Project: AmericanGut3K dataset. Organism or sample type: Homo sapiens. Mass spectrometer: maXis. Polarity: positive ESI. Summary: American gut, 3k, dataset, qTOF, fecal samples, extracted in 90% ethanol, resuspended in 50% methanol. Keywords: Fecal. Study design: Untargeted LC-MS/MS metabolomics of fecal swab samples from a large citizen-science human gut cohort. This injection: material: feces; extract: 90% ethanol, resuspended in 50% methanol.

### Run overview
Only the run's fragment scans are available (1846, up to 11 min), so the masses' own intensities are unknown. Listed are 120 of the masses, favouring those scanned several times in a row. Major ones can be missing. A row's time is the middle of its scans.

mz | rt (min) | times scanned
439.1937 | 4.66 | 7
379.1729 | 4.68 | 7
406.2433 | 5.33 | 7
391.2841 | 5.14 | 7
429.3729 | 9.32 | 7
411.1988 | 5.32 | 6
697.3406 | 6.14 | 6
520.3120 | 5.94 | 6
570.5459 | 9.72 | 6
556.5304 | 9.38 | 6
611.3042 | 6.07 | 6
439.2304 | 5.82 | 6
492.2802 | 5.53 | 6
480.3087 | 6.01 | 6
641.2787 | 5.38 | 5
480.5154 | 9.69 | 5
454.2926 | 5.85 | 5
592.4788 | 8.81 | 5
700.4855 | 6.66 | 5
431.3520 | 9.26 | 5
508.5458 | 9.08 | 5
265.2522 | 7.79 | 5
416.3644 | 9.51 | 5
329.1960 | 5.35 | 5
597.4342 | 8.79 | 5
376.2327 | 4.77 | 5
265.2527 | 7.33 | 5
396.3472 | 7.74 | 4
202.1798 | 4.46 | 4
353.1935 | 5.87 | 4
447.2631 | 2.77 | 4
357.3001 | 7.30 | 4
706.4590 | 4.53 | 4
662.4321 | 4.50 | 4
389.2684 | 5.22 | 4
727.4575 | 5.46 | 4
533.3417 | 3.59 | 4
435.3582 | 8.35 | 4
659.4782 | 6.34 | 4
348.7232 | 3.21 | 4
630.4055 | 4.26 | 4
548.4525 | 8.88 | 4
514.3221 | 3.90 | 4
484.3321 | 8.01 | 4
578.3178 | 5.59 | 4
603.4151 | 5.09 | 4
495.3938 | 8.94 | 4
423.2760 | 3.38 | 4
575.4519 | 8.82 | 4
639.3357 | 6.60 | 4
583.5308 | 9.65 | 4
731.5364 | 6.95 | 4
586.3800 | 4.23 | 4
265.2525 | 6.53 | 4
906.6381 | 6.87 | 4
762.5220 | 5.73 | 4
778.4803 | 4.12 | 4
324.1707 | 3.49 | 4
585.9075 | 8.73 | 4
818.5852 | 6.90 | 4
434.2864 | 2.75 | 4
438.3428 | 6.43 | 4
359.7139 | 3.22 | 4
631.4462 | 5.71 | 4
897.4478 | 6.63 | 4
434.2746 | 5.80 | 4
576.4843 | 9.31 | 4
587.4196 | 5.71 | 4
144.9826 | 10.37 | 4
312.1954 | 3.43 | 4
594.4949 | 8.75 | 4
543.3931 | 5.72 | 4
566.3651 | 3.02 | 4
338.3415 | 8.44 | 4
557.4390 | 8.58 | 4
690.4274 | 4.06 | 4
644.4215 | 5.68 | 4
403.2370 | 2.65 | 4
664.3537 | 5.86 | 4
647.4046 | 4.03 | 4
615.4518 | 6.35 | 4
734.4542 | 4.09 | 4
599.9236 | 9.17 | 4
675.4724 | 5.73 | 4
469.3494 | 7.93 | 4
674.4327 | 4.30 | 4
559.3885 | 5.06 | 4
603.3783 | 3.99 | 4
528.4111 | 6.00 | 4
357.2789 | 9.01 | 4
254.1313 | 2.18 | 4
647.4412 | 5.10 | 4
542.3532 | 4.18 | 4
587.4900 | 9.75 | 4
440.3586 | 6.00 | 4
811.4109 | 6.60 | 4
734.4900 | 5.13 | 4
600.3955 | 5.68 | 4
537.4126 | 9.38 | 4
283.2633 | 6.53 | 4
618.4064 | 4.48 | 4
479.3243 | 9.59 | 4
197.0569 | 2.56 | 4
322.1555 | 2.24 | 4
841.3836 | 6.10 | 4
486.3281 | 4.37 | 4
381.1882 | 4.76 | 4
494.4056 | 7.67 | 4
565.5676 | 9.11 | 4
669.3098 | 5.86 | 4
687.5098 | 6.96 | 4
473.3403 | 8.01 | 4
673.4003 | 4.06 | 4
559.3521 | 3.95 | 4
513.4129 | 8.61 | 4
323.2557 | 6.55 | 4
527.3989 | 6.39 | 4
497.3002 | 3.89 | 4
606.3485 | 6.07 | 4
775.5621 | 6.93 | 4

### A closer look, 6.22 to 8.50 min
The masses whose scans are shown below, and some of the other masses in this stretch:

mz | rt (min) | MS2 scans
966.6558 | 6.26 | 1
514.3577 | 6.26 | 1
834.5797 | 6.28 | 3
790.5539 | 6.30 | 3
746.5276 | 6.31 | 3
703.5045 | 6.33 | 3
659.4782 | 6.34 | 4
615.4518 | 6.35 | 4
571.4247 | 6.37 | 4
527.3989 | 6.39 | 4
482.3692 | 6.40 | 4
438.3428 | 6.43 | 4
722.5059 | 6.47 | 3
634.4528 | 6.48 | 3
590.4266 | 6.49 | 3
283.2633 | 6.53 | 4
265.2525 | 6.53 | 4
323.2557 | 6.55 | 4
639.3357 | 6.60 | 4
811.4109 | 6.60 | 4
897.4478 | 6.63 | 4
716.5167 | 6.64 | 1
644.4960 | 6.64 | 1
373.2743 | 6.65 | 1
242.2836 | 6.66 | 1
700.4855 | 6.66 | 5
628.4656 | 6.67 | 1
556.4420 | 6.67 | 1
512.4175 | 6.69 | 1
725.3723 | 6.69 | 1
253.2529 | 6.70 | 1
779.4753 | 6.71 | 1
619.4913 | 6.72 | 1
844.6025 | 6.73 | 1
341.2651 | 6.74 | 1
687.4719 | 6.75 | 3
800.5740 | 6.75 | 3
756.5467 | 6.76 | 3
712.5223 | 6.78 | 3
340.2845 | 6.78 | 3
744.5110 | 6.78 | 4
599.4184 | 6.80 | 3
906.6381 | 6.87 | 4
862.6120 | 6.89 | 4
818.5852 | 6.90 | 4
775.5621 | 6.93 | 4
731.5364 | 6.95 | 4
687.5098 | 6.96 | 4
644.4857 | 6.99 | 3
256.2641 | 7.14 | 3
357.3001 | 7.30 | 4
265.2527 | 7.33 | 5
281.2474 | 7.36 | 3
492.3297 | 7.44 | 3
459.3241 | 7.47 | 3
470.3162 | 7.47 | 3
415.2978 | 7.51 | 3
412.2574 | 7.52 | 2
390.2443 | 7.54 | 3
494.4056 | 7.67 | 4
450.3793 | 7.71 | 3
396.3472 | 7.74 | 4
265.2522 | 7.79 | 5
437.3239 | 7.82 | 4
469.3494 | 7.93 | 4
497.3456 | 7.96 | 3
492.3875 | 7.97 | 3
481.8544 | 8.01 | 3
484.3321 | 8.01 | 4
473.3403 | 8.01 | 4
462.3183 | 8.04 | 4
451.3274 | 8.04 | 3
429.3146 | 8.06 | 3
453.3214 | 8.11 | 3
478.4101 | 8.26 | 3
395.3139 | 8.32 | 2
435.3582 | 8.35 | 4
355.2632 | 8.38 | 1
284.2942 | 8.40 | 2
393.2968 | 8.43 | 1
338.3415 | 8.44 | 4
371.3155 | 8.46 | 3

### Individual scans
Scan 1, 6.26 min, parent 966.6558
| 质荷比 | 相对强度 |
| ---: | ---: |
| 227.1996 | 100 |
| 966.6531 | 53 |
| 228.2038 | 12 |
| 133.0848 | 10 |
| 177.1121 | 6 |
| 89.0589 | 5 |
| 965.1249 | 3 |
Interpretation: C46H96NO19+; most likely C46H92O19 as [M+NH4]+. No structure assigned. (p = 0.94).
Structure candidates for C46H92O19 [M+NH4]+, most likely first: CCCCCCCCCCCC(=O)OCCOCCOCCOCCOCCOCCOCCOCCOCCOCCOCCOCCOCCOCCOCCOCCOCCO (in silico) (0.19) | none of these (0.81)
Peaks: m/z 966.6531 C46H96NO19+ precursor | m/z 227.1996 C14H27O2+ | m/z 133.0848 C6H13O3+ | m/z 89.0589 C4H9O2+

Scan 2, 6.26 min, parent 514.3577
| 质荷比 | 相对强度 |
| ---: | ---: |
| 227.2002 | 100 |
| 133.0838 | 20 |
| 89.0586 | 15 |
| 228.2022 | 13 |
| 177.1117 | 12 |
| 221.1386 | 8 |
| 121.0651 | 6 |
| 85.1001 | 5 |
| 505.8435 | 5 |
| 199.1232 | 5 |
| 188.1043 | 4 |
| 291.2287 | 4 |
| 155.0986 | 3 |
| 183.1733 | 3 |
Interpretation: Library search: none. No formula scored well. Small ions: 121.0651 C8H9O+, 89.0586 C4H9O2+, 85.1001 C6H13+.

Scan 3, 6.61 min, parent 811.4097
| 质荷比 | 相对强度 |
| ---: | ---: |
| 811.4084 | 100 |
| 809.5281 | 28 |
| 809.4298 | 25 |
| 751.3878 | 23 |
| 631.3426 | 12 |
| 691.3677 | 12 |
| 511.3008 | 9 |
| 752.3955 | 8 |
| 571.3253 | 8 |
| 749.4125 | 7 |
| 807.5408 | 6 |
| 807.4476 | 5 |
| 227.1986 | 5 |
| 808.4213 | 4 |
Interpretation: Ion formula probably C39H64NaO16+. This scan alone may not settle the call. (p = 0.79).
Peaks: m/z 811.4084 C39H64NaO16+ precursor | m/z 631.3426 C33H52NaO10+ | m/z 571.3253 C31H48NaO8+ | m/z 511.3008 C29H44NaO6+ | m/z 227.1986 C14H27O2+

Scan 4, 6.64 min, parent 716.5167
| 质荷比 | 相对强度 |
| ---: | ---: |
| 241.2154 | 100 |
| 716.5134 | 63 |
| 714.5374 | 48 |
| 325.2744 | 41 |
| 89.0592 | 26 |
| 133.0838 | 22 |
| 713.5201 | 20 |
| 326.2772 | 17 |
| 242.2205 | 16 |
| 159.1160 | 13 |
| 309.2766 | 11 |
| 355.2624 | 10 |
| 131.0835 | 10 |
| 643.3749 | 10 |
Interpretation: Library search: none. No formula scored well. Small ions: 159.1160 C12H15+, 89.0592 C4H9O2+. Often a marker: 89.0592 (polyethylene glycol unit); isomers are possible.

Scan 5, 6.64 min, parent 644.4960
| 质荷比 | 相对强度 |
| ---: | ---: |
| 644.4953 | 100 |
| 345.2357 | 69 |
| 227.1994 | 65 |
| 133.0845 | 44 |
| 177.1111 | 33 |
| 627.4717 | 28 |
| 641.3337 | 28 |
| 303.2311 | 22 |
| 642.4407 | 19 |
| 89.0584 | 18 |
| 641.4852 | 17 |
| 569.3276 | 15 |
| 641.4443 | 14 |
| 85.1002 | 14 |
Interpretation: Ion formula probably C32H70NO11+.

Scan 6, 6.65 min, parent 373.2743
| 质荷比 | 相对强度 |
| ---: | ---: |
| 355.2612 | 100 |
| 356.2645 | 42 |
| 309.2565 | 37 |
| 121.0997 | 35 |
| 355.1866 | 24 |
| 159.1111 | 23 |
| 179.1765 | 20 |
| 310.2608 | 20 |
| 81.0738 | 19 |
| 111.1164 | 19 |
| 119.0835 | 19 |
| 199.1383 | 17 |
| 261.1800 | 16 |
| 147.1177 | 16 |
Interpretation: Ion formula C24H37O3+; adduct and structure open. Much of the strong signal is not assigned to this ion.

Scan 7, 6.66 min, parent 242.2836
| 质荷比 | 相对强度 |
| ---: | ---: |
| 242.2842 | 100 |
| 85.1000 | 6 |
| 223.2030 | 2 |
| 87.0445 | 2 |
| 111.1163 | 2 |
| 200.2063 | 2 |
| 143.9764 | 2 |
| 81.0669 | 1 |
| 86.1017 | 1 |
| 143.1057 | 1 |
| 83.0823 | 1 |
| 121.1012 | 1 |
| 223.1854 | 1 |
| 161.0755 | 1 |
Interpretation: Ion formula C16H36N+; adduct and structure open.

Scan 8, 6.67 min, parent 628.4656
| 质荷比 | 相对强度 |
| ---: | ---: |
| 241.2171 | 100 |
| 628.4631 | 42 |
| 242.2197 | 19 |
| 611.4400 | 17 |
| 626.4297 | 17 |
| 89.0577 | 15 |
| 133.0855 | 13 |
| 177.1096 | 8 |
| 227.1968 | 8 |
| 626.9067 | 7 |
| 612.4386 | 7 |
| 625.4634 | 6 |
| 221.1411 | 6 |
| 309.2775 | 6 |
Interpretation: Ion formula probably C31H66NO11+. This spectrum alone may not be enough to confirm it. (p = 0.61).
Peaks: m/z 628.4631 C31H66NO11+ precursor | m/z 309.2775 C20H37O2+ | m/z 241.2171 C15H29O2+ | m/z 133.0855 C6H13O3+

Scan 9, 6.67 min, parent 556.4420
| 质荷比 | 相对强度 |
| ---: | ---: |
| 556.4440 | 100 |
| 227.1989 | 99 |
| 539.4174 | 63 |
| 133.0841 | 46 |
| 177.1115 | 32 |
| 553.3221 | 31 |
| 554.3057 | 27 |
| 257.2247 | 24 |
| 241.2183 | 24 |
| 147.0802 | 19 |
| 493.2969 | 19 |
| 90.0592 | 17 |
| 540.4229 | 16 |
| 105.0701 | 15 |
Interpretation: C28H62NO9+; most likely C28H58O9 as [M+NH4]+. No structure assigned.

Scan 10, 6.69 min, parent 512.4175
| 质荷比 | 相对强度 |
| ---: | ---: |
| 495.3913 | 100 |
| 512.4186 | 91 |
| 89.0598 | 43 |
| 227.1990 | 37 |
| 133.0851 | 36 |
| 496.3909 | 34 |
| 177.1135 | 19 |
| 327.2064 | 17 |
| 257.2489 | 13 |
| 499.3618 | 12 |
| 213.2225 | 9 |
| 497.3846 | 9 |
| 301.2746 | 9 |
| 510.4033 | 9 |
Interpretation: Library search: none. No formula scored well. Mass differences fit NH3 to 495.3913. Small ions: 89.0598 C4H9O2+. Often a marker: 89.0598 (polyethylene glycol unit); isomers are possible.

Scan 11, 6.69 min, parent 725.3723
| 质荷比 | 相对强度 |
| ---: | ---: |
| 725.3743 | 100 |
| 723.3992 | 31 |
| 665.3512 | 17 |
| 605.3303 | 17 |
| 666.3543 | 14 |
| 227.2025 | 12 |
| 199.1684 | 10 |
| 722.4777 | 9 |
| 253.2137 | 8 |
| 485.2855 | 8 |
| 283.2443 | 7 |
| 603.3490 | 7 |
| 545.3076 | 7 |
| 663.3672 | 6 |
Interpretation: Ion formula probably C35H58NaO14+. This scan alone may not settle the call. (p = 0.77).
Peaks: m/z 725.3743 C35H58NaO14+ precursor | m/z 666.3543 C33H55NaO12+• | m/z 663.3672 C34H56NaO11+ | m/z 545.3076 C29H46NaO8+ | m/z 485.2855 C27H42NaO6+ | m/z 253.2137 C14H30NaO2+ | m/z 199.1684 C12H23O2+

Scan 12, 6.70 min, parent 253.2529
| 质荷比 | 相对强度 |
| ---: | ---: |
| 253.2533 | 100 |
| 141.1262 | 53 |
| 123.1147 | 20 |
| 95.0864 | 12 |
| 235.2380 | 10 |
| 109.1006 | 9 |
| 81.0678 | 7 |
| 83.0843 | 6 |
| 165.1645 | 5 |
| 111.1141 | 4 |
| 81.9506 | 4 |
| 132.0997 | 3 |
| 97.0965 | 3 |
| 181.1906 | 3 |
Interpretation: Ion formula probably C17H33O+. This scan alone may not settle the call. (p = 0.79).
Structure candidates for C17H32O [M+H]+, most likely first: heptadec-16-en-7-one, C=CCCCCCCCCC(=O)CCCCCC (0.10) | 4-(4-pentylcyclohexyl)cyclohexan-1-ol, CCCCCC1CCC(C2CCC(O)CC2)CC1 (0.05) | heptadec-16-en-2-one, C=CCCCCCCCCCCCCCC(C)=O (0.03) | none of these (0.82)
Peaks: m/z 253.2533 C17H33O+ precursor | m/z 165.1645 C12H21+ | m/z 141.1262 C9H17O+ | m/z 109.1006 C8H13+ | m/z 95.0864 C7H11+ | m/z 83.0843 C6H11+

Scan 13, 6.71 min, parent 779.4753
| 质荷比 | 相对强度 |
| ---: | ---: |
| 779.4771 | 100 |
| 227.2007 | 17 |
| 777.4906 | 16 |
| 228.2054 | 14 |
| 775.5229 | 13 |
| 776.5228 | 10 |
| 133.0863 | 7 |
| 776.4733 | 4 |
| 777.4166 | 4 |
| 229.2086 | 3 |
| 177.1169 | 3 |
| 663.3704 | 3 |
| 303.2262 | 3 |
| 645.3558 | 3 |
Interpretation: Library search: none. No formula scored well. Small ions: 133.0863 C6H13O3+. Often a marker: 133.0863 (polyethylene glycol unit); isomers are possible.

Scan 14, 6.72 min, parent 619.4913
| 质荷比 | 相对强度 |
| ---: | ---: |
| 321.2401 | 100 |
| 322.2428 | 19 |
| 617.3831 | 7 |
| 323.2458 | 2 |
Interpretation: Ion formula probably C36H68NaO6+. (p = 0.82)

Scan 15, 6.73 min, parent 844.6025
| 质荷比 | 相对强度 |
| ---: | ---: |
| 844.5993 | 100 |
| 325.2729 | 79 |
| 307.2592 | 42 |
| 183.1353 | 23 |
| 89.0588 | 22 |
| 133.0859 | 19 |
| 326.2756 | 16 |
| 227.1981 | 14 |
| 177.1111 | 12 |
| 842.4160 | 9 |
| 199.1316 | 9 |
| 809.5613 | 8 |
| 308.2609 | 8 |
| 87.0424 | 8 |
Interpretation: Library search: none. No formula scored well. Mass differences fit H2O + NH3 to 809.5613. Small ions: 133.0859 C6H13O3+, 89.0588 C4H9O2+. Often a marker: 133.0859 (polyethylene glycol unit), 89.0588 (polyethylene glycol unit); isomers are possible.

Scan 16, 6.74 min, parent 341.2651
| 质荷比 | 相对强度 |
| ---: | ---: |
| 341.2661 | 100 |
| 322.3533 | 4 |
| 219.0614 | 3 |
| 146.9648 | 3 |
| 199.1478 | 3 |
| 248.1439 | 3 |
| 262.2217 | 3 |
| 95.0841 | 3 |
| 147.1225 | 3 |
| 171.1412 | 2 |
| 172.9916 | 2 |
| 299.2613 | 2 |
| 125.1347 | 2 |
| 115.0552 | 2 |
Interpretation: Ion formula probably C18H38NaO4+. Another ion of the same compound would help confirm this.

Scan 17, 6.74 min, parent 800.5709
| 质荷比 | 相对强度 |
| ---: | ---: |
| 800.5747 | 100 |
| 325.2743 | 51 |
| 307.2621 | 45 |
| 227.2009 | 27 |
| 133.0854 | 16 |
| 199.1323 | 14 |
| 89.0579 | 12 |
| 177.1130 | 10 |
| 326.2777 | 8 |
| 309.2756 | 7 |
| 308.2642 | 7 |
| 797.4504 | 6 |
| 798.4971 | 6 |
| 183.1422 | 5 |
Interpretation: Ion formula probably C48H79O9+. The selected precursor is its M+1 isotope peak. (p = 0.51)

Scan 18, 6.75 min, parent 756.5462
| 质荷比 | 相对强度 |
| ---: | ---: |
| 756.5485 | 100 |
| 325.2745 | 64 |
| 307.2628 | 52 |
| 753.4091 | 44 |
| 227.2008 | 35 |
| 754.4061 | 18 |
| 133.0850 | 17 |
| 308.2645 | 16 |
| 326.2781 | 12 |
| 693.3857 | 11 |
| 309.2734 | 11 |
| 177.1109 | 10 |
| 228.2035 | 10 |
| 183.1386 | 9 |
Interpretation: C38H78NO13+; most likely C38H74O13 as [M+NH4]+. No structure assigned. (p = 0.76).
Structure candidates for C38H74O13 [M+NH4]+, most likely first: CCCCCCC(O)CC=CCCCCCCCC(=O)OCCOCCOCCOCCOCCOCCOCCOCCOCCOCCO (in silico) (0.17) | none of these (0.83)
Peaks: m/z 756.5485 C38H78NO13+ precursor | m/z 325.2745 C20H37O3+ | m/z 307.2628 C20H35O2+ | m/z 227.2008 C14H27O2+ | m/z 183.1386 C11H19O2+ | m/z 133.0850 C6H13O3+

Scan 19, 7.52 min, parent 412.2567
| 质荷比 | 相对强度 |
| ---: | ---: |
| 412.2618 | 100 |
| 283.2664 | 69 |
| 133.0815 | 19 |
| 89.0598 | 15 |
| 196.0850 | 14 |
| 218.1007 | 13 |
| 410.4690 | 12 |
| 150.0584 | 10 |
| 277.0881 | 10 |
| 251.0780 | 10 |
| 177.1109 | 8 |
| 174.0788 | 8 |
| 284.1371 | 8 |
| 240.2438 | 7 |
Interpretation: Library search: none. No formula scored well. Small ions: 89.0598 C4H9O2+. Often a marker: 89.0598 (polyethylene glycol unit); isomers are possible.

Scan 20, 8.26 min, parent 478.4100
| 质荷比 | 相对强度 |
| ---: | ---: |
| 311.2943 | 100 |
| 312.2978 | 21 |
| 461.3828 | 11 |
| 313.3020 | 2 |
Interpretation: Ion formula C26H56NO6+; adduct and structure open. Much of the strong signal is not assigned to this ion.

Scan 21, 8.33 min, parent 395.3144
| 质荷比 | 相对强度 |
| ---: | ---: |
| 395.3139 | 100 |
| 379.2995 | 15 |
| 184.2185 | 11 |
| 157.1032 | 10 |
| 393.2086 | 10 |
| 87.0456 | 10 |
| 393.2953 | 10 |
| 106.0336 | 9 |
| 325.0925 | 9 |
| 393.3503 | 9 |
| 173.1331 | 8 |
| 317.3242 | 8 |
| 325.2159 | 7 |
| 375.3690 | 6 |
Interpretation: Ion formula probably C24H43O4+. This scan alone may not settle the call.

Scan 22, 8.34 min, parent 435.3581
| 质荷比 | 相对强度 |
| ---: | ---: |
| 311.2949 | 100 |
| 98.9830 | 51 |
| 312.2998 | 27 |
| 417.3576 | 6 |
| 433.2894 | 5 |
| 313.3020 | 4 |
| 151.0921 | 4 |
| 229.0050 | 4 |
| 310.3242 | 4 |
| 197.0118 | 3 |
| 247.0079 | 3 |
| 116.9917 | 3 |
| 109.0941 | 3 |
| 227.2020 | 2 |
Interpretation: Ion formula C24H52O4P+; adduct and structure open.

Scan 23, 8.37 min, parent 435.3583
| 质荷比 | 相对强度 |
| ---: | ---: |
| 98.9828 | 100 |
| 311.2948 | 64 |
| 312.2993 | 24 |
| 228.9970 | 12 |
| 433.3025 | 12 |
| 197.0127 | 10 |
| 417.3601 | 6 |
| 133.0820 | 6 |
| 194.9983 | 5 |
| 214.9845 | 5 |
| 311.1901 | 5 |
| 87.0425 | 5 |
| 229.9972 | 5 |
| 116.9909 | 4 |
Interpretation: Ion formula C24H52O4P+; adduct and structure open. This scan alone may not settle the call.

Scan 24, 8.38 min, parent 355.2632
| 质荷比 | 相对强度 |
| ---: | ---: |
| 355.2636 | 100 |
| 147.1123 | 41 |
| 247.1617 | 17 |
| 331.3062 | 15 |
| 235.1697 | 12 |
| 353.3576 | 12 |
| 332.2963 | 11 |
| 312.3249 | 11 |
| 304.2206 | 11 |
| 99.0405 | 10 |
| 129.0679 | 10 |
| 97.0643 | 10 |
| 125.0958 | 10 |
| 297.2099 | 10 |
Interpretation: Ion formula probably C24H35O2+.

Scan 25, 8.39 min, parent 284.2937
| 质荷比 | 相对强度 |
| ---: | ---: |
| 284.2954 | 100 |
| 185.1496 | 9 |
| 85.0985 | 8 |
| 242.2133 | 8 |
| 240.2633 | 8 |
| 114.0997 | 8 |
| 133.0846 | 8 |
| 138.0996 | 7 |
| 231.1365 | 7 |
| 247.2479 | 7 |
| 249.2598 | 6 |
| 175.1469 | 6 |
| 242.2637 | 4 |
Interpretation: Ion formula probably C18H38NO+. This scan alone may not settle the call.

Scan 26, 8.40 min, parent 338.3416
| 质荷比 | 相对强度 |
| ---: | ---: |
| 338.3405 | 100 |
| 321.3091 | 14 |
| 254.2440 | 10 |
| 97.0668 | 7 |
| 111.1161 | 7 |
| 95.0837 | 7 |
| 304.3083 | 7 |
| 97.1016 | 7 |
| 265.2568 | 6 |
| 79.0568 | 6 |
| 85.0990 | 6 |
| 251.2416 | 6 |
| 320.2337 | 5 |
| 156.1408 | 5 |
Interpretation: Ion formula probably C22H44NO+.

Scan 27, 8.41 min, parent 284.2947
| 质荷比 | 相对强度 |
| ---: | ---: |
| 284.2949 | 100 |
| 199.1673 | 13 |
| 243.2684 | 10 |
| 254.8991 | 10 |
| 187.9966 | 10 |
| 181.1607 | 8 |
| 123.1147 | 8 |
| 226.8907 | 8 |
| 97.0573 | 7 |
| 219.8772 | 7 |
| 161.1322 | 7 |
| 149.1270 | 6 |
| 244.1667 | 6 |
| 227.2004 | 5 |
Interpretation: Ion formula C18H38NO+; adduct and structure open.

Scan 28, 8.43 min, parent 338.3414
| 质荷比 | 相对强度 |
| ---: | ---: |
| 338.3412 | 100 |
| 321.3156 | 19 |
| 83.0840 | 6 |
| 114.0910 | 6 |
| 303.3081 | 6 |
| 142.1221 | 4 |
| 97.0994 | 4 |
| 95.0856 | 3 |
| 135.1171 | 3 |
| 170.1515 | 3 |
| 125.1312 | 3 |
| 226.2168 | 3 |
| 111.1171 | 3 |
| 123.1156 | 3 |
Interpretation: A weak lead: FA 22:1 amide, C22H43NO, [M+H]+. (p = 0.59).
Peaks: m/z 338.3412 C22H44NO+ precursor | m/z 321.3156 C22H41O+ | m/z 226.2168 C14H28NO+ | m/z 142.1221 C8H16NO+ | m/z 135.1171 C10H15+ | m/z 125.1312 C9H17+ | m/z 123.1156 C9H15+ | m/z 114.0910 C6H12NO+ | m/z 111.1171 C8H15+ | m/z 95.0856 C7H11+

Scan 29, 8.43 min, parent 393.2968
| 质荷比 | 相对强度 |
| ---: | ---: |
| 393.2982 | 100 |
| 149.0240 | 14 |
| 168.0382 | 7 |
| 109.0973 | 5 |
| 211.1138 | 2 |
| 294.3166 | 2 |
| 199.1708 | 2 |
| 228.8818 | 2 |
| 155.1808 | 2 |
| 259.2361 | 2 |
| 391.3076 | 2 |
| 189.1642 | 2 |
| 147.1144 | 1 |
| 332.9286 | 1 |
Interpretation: Ion formula C22H42NaO4+; adduct and structure open. This scan alone may not settle the call.

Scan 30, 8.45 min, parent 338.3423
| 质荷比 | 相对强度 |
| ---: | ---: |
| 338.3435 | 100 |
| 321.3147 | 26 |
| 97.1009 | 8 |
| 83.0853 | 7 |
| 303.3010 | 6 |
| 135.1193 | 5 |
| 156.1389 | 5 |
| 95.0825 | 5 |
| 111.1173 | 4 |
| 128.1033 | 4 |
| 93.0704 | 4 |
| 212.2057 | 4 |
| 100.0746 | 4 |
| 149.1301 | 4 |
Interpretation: A weak lead: FA 22:1 amide, C22H43NO, [M+H]+. This scan alone may not settle the call. (p = 0.54).
Peaks: m/z 338.3435 C22H44NO+ precursor | m/z 321.3147 C22H41O+ | m/z 156.1389 C9H18NO+ | m/z 111.1173 C8H15+ | m/z 100.0746 C5H10NO+ | m/z 97.1009 C7H13+ | m/z 93.0704 C7H9+ | m/z 83.0853 C6H11+

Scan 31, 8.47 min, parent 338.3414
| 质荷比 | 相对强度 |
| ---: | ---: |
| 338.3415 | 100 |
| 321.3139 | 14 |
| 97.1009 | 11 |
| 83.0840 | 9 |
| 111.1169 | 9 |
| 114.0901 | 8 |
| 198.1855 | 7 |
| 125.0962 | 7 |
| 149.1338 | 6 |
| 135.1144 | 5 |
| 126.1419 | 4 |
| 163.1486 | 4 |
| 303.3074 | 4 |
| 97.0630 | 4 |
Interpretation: A weak lead: FA 22:1 amide, C22H43NO, [M+H]+.

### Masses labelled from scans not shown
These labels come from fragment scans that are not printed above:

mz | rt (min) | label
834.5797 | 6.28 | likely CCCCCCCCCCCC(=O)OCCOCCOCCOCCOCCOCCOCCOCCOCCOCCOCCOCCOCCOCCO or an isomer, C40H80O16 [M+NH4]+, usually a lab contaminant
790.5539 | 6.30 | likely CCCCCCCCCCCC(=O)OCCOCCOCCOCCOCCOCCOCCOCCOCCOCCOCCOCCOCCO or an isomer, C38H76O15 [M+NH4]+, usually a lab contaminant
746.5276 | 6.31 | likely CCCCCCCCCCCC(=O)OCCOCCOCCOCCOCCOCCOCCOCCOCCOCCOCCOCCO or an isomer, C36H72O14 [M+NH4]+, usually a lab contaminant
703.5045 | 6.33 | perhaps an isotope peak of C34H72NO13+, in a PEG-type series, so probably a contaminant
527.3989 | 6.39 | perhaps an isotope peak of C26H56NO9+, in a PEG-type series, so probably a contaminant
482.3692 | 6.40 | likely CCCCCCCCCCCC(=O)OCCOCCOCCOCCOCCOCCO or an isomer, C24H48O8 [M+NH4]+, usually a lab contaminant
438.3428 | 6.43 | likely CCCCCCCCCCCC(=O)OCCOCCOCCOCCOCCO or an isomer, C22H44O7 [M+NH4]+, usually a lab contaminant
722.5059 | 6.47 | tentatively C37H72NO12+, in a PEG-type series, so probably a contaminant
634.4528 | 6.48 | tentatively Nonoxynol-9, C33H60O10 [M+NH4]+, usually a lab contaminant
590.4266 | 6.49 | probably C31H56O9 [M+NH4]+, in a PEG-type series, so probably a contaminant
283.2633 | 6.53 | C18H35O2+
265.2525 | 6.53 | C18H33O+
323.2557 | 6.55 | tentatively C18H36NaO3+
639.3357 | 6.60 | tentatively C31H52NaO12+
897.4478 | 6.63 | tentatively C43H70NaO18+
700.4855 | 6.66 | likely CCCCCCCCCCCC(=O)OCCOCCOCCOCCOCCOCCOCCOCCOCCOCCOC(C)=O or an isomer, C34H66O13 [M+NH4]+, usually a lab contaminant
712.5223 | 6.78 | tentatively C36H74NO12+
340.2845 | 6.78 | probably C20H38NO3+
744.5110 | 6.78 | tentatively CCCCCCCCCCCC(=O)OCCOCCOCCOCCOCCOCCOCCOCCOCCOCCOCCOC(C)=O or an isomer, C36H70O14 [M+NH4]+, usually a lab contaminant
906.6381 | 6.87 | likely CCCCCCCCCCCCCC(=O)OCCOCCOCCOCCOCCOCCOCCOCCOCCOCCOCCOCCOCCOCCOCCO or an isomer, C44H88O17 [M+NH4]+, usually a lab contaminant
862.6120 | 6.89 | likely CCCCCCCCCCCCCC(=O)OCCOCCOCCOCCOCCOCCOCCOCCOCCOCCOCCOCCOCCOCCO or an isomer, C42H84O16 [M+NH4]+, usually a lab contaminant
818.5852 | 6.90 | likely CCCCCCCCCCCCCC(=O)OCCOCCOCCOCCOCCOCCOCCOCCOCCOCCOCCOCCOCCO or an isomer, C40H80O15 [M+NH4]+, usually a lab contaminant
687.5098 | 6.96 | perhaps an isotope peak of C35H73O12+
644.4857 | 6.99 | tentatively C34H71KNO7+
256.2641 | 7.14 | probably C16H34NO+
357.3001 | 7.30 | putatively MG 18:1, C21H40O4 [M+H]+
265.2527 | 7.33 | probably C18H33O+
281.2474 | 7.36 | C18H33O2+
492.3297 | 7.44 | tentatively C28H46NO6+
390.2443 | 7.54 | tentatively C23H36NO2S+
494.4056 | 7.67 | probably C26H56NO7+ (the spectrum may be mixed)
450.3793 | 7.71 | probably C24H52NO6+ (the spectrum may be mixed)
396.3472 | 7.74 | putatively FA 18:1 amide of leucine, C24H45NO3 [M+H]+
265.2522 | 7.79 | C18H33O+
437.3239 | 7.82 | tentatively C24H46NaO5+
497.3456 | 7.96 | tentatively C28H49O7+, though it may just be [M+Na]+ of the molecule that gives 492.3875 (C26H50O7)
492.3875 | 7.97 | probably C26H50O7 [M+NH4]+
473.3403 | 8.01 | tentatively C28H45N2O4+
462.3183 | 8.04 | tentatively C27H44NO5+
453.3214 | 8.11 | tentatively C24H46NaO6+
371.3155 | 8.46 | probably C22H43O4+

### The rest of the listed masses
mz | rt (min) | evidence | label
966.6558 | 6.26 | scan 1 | probably C46H92O19 [M+NH4]+
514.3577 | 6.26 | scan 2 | unlabelled
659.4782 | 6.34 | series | probably an ethoxylated polymer, in a series 44.026 Da apart in neutral mass
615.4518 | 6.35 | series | probably an ethoxylated polymer, in a series 44.026 Da apart in neutral mass
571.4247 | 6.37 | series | probably an ethoxylated polymer, in a series 44.026 Da apart in neutral mass
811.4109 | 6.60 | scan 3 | tentatively C39H64NaO16+
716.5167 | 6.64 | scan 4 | unlabelled
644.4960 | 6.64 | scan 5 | tentatively C32H70NO11+
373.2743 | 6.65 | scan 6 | probably C24H37O3+ (the spectrum may be mixed)
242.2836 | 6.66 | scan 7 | probably C16H36N+
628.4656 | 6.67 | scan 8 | tentatively C31H66NO11+
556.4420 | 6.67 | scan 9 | probably C28H58O9 [M+NH4]+
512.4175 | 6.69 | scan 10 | unlabelled
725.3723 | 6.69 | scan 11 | tentatively C35H58NaO14+
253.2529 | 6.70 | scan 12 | tentatively C17H33O+
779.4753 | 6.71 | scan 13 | unlabelled
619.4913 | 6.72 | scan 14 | tentatively C36H68NaO6+
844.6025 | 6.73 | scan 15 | unlabelled
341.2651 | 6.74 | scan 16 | tentatively C18H38NaO4+
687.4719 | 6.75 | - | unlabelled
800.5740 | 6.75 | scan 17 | perhaps an isotope peak of C48H79O9+
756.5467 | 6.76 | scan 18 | probably C38H74O13 [M+NH4]+
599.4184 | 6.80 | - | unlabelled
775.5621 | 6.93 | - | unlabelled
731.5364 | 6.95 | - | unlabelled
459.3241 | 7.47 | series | probably an ethoxylated polymer, in a series 44.026 Da apart in neutral mass
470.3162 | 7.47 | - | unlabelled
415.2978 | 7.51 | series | probably an ethoxylated polymer, in a series 44.026 Da apart in neutral mass
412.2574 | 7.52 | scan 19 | unlabelled
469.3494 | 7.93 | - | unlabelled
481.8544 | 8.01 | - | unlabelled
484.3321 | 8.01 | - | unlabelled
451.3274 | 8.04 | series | probably an ethoxylated polymer, in a series 44.026 Da apart in neutral mass
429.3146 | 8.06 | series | probably an ethoxylated polymer, in a series 44.026 Da apart in neutral mass
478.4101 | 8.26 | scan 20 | probably C26H56NO6+ (the spectrum may be mixed)
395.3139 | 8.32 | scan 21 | tentatively C24H43O4+
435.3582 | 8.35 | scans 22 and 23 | probably C24H52O4P+
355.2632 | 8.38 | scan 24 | tentatively C24H35O2+
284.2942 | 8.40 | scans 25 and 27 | tentatively C18H38NO+
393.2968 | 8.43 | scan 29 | probably C22H42NaO4+
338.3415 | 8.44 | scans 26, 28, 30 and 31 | tentatively FA 22:1 amide, C22H43NO [M+H]+, usually a lab contaminant